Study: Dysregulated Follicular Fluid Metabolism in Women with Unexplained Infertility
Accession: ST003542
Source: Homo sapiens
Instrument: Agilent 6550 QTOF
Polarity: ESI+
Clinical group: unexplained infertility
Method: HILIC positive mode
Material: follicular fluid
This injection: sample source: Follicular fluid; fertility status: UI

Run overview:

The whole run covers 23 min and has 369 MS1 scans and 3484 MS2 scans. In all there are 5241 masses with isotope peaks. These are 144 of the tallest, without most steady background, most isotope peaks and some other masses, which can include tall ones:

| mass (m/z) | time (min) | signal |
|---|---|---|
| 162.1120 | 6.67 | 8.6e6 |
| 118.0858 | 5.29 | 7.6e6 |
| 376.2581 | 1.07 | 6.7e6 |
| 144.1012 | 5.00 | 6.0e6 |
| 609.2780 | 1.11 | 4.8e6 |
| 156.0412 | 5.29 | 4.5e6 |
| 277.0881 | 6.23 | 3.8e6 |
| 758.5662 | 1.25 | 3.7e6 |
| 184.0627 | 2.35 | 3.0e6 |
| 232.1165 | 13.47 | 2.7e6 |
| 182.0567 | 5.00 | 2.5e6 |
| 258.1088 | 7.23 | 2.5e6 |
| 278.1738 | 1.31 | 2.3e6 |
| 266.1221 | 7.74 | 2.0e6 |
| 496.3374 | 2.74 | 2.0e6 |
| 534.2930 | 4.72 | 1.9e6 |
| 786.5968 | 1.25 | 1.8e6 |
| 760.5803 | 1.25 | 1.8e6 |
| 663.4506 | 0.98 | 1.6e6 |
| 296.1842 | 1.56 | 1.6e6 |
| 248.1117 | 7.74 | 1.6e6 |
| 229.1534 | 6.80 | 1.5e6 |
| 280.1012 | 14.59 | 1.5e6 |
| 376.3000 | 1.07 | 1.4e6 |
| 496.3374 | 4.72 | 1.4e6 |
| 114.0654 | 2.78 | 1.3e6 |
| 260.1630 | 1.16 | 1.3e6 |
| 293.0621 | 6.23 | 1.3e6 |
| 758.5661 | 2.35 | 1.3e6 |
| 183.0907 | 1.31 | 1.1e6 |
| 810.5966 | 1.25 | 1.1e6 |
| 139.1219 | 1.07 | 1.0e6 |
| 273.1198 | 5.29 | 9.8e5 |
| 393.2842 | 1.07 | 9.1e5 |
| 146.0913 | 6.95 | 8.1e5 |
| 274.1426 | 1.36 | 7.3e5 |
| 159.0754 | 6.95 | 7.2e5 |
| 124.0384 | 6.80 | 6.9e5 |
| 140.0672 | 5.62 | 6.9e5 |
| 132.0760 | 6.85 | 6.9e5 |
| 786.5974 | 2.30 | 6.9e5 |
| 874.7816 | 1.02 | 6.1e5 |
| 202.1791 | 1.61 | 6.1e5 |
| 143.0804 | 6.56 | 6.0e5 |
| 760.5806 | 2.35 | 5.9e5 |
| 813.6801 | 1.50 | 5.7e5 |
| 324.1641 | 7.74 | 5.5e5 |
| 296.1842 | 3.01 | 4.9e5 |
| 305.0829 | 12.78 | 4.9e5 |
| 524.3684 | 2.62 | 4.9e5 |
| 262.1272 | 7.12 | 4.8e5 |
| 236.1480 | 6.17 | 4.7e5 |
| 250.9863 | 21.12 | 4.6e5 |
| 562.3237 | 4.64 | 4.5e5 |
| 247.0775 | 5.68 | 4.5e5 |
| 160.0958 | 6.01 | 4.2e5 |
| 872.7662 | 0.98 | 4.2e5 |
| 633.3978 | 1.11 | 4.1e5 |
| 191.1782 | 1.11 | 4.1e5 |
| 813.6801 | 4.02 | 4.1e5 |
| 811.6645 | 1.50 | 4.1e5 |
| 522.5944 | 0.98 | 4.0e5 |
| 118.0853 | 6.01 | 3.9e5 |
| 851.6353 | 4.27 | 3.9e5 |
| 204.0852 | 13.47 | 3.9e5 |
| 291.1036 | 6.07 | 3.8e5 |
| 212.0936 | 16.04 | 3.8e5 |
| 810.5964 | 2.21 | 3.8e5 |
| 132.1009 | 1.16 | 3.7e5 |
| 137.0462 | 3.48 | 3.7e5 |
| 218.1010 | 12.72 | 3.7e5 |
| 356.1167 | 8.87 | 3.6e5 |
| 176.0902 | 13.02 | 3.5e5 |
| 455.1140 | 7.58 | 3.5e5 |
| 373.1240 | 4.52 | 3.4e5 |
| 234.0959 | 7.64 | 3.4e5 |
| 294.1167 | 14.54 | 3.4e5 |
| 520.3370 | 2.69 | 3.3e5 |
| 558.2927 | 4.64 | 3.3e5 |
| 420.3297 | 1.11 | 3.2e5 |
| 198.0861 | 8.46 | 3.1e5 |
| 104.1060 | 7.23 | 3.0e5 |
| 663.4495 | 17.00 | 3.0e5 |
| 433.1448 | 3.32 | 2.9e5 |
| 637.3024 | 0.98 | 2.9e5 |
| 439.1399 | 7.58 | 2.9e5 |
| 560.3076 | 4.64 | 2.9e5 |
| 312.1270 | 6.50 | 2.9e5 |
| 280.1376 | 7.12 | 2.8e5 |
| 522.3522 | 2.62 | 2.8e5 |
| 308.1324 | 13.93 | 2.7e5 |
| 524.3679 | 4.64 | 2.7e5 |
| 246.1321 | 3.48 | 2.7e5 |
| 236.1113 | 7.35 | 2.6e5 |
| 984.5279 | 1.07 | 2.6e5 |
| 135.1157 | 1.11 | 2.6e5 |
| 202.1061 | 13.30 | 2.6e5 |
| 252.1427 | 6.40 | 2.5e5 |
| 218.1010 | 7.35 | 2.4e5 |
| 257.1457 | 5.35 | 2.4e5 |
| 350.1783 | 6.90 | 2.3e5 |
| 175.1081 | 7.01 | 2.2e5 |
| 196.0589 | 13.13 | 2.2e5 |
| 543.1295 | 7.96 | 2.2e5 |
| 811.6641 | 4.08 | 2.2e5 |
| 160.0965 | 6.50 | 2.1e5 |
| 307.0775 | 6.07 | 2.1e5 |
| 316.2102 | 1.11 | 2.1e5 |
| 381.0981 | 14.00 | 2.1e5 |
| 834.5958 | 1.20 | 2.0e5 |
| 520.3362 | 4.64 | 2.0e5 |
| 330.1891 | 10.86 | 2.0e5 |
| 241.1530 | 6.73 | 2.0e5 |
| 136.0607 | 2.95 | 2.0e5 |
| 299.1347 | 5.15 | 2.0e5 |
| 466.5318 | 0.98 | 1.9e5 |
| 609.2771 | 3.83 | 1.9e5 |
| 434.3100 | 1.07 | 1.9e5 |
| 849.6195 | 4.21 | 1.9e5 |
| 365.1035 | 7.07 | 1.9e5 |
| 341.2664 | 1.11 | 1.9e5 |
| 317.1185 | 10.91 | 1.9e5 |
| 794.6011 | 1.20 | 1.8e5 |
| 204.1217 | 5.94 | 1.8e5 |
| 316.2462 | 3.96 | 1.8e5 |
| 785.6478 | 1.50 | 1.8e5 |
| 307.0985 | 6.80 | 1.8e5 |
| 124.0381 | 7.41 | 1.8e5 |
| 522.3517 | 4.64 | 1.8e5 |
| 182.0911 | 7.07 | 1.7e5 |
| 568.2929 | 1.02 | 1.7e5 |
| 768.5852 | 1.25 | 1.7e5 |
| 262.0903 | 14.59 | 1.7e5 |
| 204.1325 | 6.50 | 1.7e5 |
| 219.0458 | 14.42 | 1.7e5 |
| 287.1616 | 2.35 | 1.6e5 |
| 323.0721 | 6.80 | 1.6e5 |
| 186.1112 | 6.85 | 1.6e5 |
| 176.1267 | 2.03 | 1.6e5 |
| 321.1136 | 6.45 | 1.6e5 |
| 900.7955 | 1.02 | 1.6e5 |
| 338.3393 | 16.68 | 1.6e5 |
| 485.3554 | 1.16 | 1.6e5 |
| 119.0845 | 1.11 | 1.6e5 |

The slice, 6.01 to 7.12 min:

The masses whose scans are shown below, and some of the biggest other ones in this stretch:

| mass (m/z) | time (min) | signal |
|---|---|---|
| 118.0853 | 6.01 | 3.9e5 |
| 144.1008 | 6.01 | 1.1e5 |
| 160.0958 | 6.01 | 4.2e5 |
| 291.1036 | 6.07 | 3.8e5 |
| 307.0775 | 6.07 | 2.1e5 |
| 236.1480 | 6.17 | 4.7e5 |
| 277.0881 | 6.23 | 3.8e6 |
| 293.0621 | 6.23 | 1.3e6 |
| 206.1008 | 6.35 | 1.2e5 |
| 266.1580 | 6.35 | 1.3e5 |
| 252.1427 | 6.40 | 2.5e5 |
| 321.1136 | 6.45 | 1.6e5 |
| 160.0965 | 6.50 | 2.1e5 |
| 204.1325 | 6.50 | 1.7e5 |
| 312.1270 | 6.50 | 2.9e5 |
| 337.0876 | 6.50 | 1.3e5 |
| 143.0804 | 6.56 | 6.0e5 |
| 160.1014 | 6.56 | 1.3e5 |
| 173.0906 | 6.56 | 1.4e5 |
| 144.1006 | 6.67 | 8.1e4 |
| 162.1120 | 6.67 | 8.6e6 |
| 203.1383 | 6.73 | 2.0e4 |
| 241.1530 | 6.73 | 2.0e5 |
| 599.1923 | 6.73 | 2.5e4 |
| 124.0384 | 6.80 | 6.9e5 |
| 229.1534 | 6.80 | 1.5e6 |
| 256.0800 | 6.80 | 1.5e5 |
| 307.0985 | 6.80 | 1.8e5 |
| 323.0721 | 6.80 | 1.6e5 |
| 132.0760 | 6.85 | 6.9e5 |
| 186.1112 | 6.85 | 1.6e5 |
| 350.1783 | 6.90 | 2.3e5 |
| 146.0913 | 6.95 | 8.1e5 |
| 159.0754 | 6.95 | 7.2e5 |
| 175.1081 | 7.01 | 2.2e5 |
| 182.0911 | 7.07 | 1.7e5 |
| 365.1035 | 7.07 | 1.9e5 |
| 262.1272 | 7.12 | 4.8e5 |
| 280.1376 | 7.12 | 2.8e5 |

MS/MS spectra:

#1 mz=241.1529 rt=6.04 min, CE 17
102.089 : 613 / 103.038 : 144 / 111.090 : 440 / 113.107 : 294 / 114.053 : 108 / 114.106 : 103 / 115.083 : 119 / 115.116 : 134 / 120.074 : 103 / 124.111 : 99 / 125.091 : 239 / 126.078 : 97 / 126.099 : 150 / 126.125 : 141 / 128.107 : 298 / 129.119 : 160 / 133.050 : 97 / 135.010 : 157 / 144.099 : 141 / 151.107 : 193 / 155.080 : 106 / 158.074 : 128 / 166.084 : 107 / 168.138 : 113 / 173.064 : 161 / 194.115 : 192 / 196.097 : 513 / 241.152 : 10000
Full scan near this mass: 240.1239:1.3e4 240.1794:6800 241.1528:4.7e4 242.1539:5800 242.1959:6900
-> Tentative composition C12H21N2O3+. The call may need more than this one scan.

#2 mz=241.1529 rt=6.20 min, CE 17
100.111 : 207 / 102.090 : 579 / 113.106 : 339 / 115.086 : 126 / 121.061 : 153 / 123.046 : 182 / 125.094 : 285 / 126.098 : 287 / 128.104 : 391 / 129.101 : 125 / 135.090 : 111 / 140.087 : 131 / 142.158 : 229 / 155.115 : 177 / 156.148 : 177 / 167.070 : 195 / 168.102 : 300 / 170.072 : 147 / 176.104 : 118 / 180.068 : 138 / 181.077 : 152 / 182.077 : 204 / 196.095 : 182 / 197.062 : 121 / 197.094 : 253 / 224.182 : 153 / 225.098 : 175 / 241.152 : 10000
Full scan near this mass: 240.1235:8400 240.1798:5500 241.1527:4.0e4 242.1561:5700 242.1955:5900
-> Tentative composition C12H21N2O3+. The call may need more than this one scan.

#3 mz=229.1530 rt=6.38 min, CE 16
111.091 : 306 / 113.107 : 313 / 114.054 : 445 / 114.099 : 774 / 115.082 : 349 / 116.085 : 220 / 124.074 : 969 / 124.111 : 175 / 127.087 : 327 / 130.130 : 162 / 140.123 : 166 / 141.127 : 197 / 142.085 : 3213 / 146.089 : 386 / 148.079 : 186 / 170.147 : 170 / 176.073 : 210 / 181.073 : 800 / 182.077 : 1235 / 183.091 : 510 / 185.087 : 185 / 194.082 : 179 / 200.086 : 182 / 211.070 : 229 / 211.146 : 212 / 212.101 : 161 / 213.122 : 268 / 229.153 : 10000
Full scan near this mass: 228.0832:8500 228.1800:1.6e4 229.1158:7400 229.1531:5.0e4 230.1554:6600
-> Tentative composition C11H21N2O3+.
Assigned peaks: 111.091 = C6H11N2+ (C5H10O3 lost); 113.107 = C6H13N2+ (C5H8O3 lost); 114.054 = C5H8NO2+ (C6H13NO lost); 124.074 = C7H10NO+ (C4H11NO2 lost); 124.111 = C8H14N+ (C3H7NO3 lost); 142.085 = C7H12NO2+ (C4H9NO lost); 213.122 = C10H17N2O3+ (CH4 lost); 229.153 = C11H21N2O3+ (precursor)

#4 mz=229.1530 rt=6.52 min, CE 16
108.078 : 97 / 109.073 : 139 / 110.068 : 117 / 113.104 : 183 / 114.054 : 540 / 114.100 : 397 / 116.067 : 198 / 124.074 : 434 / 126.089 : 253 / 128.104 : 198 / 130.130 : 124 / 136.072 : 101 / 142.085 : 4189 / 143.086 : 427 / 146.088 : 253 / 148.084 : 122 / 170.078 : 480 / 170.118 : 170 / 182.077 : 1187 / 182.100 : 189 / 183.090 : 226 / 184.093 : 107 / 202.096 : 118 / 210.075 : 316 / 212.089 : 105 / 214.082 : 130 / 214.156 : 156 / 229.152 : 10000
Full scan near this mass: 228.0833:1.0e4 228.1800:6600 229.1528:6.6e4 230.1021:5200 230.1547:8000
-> Tentatively Tmap, CC(C(=O)N1CCCC1C(=O)[O-])[N+](C)(C)C (C11H21N2O3, [M]+). This scan alone may not settle the call.
Assigned peaks: 114.054 = C5H8NO2+ (C6H13NO lost); 124.074 = C7H10NO+ (C4H11NO2 lost); 126.089 = C7H12NO+ (C4H9NO2 lost); 142.085 = C7H12NO2+ (C4H9NO lost); 229.152 = C11H21N2O3+ (precursor)
Candidates for C11H20N2O3 [M]+, with the chance of each: Tmap, CC(C(=O)N1CCCC1C(=O)[O-])[N+](C)(C)C 0.63; none of these 0.37

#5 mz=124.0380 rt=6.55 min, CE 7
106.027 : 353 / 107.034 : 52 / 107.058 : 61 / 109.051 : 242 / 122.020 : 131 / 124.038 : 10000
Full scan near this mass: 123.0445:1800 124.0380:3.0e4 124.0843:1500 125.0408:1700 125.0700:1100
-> Mass differences fit H2O to 106.027. Low-mass fragments fit 107.034 C4H3N4+.

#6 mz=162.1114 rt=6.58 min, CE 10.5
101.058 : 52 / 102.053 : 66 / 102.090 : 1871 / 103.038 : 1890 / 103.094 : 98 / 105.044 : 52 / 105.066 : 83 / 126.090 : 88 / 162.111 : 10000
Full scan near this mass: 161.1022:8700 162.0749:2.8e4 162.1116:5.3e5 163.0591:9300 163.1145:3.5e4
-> Ion formula C7H16NO3+; adduct and structure open. Class: Organonitrogen compounds.
Assigned peaks: 102.090 = C5H12NO+ (C2H4O2 lost); 103.038 = C4H7O3+ (C3H9N lost); 126.090 = C7H12NO+ (2 H2O lost); 162.111 = C7H16NO3+ (precursor)

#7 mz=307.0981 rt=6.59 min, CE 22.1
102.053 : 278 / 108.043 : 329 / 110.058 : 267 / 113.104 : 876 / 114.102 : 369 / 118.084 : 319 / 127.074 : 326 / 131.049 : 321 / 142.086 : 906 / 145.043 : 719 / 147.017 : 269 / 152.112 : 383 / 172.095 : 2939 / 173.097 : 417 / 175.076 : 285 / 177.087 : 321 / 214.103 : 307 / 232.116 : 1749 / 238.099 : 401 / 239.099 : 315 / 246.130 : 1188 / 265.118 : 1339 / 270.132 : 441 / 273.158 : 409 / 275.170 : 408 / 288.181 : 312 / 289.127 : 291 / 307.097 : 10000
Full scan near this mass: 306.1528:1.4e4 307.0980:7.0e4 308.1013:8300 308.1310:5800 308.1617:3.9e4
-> Low-mass fragments fit 172.095 C8H14NO3+, 114.102 C5H12N3+.

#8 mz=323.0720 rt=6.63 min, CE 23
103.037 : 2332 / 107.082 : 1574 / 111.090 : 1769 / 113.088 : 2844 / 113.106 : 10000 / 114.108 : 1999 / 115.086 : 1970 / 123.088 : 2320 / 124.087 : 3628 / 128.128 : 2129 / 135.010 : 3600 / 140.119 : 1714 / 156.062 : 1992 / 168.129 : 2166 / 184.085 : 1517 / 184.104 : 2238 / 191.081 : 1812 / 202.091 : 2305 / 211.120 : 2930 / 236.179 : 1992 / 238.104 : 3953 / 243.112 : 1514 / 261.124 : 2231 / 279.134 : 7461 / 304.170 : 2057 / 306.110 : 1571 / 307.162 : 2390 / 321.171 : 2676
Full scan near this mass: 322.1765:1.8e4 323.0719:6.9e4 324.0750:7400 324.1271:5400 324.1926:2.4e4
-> Low-mass fragments fit 115.086 C5H11N2O+, 113.106 C6H13N2+.

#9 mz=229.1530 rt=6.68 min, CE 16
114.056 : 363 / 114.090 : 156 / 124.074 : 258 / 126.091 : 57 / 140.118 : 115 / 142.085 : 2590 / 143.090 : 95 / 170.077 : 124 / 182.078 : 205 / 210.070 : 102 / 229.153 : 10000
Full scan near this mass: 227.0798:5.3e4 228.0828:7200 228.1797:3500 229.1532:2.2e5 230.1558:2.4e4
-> Ion formula C11H21N2O3+; adduct and structure open.
Assigned peaks: 114.090 = C6H12NO+ (C5H9NO2 lost); 124.074 = C7H10NO+ (C4H11NO2 lost); 142.085 = C7H12NO2+ (C4H9NO lost); 229.153 = C11H21N2O3+ (precursor)
Candidates, with the chance of each: Tmap, CC(C(=O)N1CCCC1C(=O)[O-])[N+](C)(C)C as [M]+ 0.39; C[N+](C)(C)CCC(=O)N1CCCC1C(=O)O as [M]+ (in silico) 0.03; none of these 0.58

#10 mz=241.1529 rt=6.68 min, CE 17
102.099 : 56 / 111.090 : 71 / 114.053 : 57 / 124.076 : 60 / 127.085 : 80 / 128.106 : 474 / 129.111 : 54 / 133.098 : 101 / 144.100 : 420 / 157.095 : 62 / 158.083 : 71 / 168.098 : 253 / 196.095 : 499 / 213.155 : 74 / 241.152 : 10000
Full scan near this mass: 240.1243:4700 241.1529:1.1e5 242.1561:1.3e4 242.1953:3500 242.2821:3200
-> Ion formula C12H21N2O3+; adduct and structure open.
Assigned peaks: 111.090 = C6H11N2+ (C6H10O3 lost); 114.053 = C5H8NO2+ (C7H13NO lost); 127.085 = C6H11N2O+ (C6H10O2 lost); 128.106 = C7H14NO+ (C5H7NO2 lost); 144.100 = C7H14NO2+ (C5H7NO lost); 158.083 = C10H10N2+•; 196.095 = C10H14NO3+ (C2H7N lost); 241.152 = C12H21N2O3+ (precursor)

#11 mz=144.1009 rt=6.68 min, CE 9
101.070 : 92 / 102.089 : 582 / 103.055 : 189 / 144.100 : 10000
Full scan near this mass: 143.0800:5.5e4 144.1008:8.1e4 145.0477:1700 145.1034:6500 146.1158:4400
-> Appears at about the same time as scan 10, whose fragments include this mass, so it may be a piece formed before the scan. From this scan alone: Ion formula C7H14NO2+; adduct and structure open. Another ion of the same compound would help confirm this.

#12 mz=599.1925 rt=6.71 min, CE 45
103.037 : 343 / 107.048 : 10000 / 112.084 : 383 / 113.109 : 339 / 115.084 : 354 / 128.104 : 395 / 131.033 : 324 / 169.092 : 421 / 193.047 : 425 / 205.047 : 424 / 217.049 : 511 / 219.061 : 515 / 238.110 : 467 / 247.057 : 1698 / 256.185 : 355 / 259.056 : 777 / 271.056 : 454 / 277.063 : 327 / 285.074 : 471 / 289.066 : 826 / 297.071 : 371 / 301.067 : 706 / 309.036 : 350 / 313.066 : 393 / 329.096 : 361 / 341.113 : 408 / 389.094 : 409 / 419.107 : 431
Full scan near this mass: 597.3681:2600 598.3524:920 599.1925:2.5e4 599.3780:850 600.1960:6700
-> Likely Phloretin + C-Hex, C-Hex, O=C(CCc1ccc(O)cc1)c1c(O)c(C2OC(CO)C(O)C(O)C2O)c(O)c(C2OC(CO)C(O)C(O)C2O)c1O (C27H34O15, [M+H]+).
Assigned peaks: 107.048 = C7H7O+ hydroxybenzyl; 193.047 = C10H9O4+; 205.047 = C11H9O4+; 285.074 = C16H13O5+; 301.067 = C16H13O6+; 419.107 = C24H19O7+
Candidates for C27H34O15 [M+H]+, with the chance of each: Phloretin + C-Hex, C-Hex, O=C(CCc1ccc(O)cc1)c1c(O)c(C2OC(CO)C(O)C(O)C2O)c(O)c(C2OC(CO)C(O)C(O)C2O)c1O 0.73; none of these 0.27

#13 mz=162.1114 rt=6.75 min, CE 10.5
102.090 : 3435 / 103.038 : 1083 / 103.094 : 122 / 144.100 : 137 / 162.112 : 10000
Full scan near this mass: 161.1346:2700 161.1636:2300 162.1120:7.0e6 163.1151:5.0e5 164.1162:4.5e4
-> Ion formula C7H16NO3+; adduct and structure open. Class: Organonitrogen compounds.
Assigned peaks: 102.090 = C5H12NO+ (C2H4O2 lost); 103.038 = C4H7O3+ (C3H9N lost); 162.112 = C7H16NO3+ (precursor)

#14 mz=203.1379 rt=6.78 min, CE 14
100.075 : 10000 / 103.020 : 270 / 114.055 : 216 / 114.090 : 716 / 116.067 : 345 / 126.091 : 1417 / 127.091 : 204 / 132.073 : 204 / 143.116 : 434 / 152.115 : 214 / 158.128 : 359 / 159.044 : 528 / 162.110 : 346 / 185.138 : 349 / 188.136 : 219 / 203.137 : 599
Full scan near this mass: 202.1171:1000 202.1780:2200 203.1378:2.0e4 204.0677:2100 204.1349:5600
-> Ion formula C9H19N2O3+; adduct and structure open.
Assigned peaks: 100.075 = C5H10NO+ (C4H9NO2 lost); 114.090 = C6H12NO+ (C3H7NO2 lost); 126.091 = C7H12NO+ (C2H7NO2 lost); 143.116 = C7H15N2O+ (C2H4O2 lost); 203.137 = C9H19N2O3+ (precursor)

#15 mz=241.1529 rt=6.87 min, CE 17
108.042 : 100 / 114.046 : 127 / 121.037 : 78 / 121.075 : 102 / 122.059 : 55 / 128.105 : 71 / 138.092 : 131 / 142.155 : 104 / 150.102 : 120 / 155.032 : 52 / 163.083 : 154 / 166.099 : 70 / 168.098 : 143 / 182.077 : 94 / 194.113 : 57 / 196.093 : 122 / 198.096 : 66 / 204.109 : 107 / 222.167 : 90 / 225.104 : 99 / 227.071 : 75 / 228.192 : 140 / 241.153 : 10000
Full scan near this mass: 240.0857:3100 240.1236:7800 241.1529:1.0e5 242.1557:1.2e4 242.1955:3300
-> Ion formula C12H21N2O3+; adduct and structure open. This scan alone may not settle the call.

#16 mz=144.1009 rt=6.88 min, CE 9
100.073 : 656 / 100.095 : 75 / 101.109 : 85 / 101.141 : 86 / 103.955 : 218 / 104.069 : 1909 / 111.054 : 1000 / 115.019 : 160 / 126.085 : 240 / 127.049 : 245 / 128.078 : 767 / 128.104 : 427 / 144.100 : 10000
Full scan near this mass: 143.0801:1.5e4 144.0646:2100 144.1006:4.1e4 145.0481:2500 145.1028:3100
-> Elutes with scan 10, which has this ion among its fragments, so it may be a piece broken off in the ion source. From this scan alone: Tentative composition C7H14NO2+.

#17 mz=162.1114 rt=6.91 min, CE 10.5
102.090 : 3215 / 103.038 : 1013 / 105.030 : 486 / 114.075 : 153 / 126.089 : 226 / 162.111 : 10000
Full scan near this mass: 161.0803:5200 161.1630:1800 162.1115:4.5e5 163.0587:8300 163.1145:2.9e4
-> Ion formula C7H16NO3+; adduct and structure open. Class: Organonitrogen compounds.
Assigned peaks: 102.090 = C5H12NO+ (C2H4O2 lost); 103.038 = C4H7O3+ (C3H9N lost); 126.089 = C7H12NO+ (2 H2O lost); 162.111 = C7H16NO3+ (precursor)

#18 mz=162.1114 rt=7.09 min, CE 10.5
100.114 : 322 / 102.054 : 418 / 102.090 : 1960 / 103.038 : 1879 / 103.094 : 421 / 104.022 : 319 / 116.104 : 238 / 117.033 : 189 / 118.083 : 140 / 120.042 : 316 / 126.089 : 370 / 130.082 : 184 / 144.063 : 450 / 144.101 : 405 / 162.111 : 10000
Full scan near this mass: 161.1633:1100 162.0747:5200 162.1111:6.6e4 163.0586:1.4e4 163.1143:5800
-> Ion formula C7H16NO3+; adduct and structure open. This scan alone may not settle the call.
Assigned peaks: 102.054 = C4H8NO2+ (C3H8O lost); 102.090 = C5H12NO+ (C2H4O2 lost); 103.038 = C4H7O3+ (C3H9N lost); 126.089 = C7H12NO+ (2 H2O lost); 144.101 = C7H14NO2+ (H2O lost); 162.111 = C7H16NO3+ (precursor)
Candidates for C7H16NO3 [M]+, with the chance of each: Carnitine, C[N+](C)(C)CC(O)CC(=O)O 0.18; CC(=O)OC(O)C[N+](C)(C)C (in silico) 0.13; (2-hydroxy-3-methoxy-3-oxopropyl)-trimethylazanium, COC(=O)C(O)C[N+](C)(C)C 0.09; none of these 0.60

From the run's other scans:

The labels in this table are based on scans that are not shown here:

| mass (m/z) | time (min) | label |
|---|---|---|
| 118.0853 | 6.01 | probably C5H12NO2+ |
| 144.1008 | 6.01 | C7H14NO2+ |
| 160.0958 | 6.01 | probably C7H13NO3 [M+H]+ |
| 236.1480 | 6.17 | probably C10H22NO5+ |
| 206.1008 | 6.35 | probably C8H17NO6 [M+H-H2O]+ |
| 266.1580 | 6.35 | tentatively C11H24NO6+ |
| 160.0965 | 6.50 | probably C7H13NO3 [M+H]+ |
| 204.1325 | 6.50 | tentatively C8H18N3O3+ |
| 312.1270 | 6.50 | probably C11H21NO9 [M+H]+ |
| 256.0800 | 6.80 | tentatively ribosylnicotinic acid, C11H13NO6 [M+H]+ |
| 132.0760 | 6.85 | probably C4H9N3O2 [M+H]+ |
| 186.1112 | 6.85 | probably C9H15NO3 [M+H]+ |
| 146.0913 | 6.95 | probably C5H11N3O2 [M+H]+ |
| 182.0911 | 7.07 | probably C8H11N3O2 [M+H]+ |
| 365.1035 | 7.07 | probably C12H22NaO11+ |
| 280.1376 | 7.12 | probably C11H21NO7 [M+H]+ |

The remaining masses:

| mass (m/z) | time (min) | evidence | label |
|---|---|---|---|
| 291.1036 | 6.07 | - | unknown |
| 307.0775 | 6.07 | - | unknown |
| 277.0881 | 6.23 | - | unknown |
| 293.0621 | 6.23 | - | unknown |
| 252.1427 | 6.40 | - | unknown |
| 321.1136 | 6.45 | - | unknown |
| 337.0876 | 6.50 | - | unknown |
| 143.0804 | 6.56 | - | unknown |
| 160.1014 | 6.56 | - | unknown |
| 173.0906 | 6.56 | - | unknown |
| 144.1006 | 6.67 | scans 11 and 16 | probably C7H14NO2+ |
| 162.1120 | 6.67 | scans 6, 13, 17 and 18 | C7H16NO3+ |
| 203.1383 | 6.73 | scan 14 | C9H19N2O3+ |
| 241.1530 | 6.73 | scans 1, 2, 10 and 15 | tentatively C12H21N2O3+ |
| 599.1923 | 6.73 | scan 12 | likely Phloretin + C-Hex, C-Hex, C27H34O15 [M+H]+ |
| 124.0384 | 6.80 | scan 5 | unknown |
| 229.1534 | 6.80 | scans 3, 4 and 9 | tentatively Tmap, C11H21N2O3 [M]+ |
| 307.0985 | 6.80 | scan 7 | unknown |
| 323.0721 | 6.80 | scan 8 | unknown |
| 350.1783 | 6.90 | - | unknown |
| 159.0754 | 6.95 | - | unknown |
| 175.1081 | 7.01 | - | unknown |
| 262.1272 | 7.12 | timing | probably [M+H-H2O]+ of the molecule that gives 280.1376 (C11H21NO7) |

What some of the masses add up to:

- At 7.12 min, 2 masses probably come from one molecule, C11H21NO7: 280.1376 [M+H]+ and 262.1272 [M+H-H2O]+.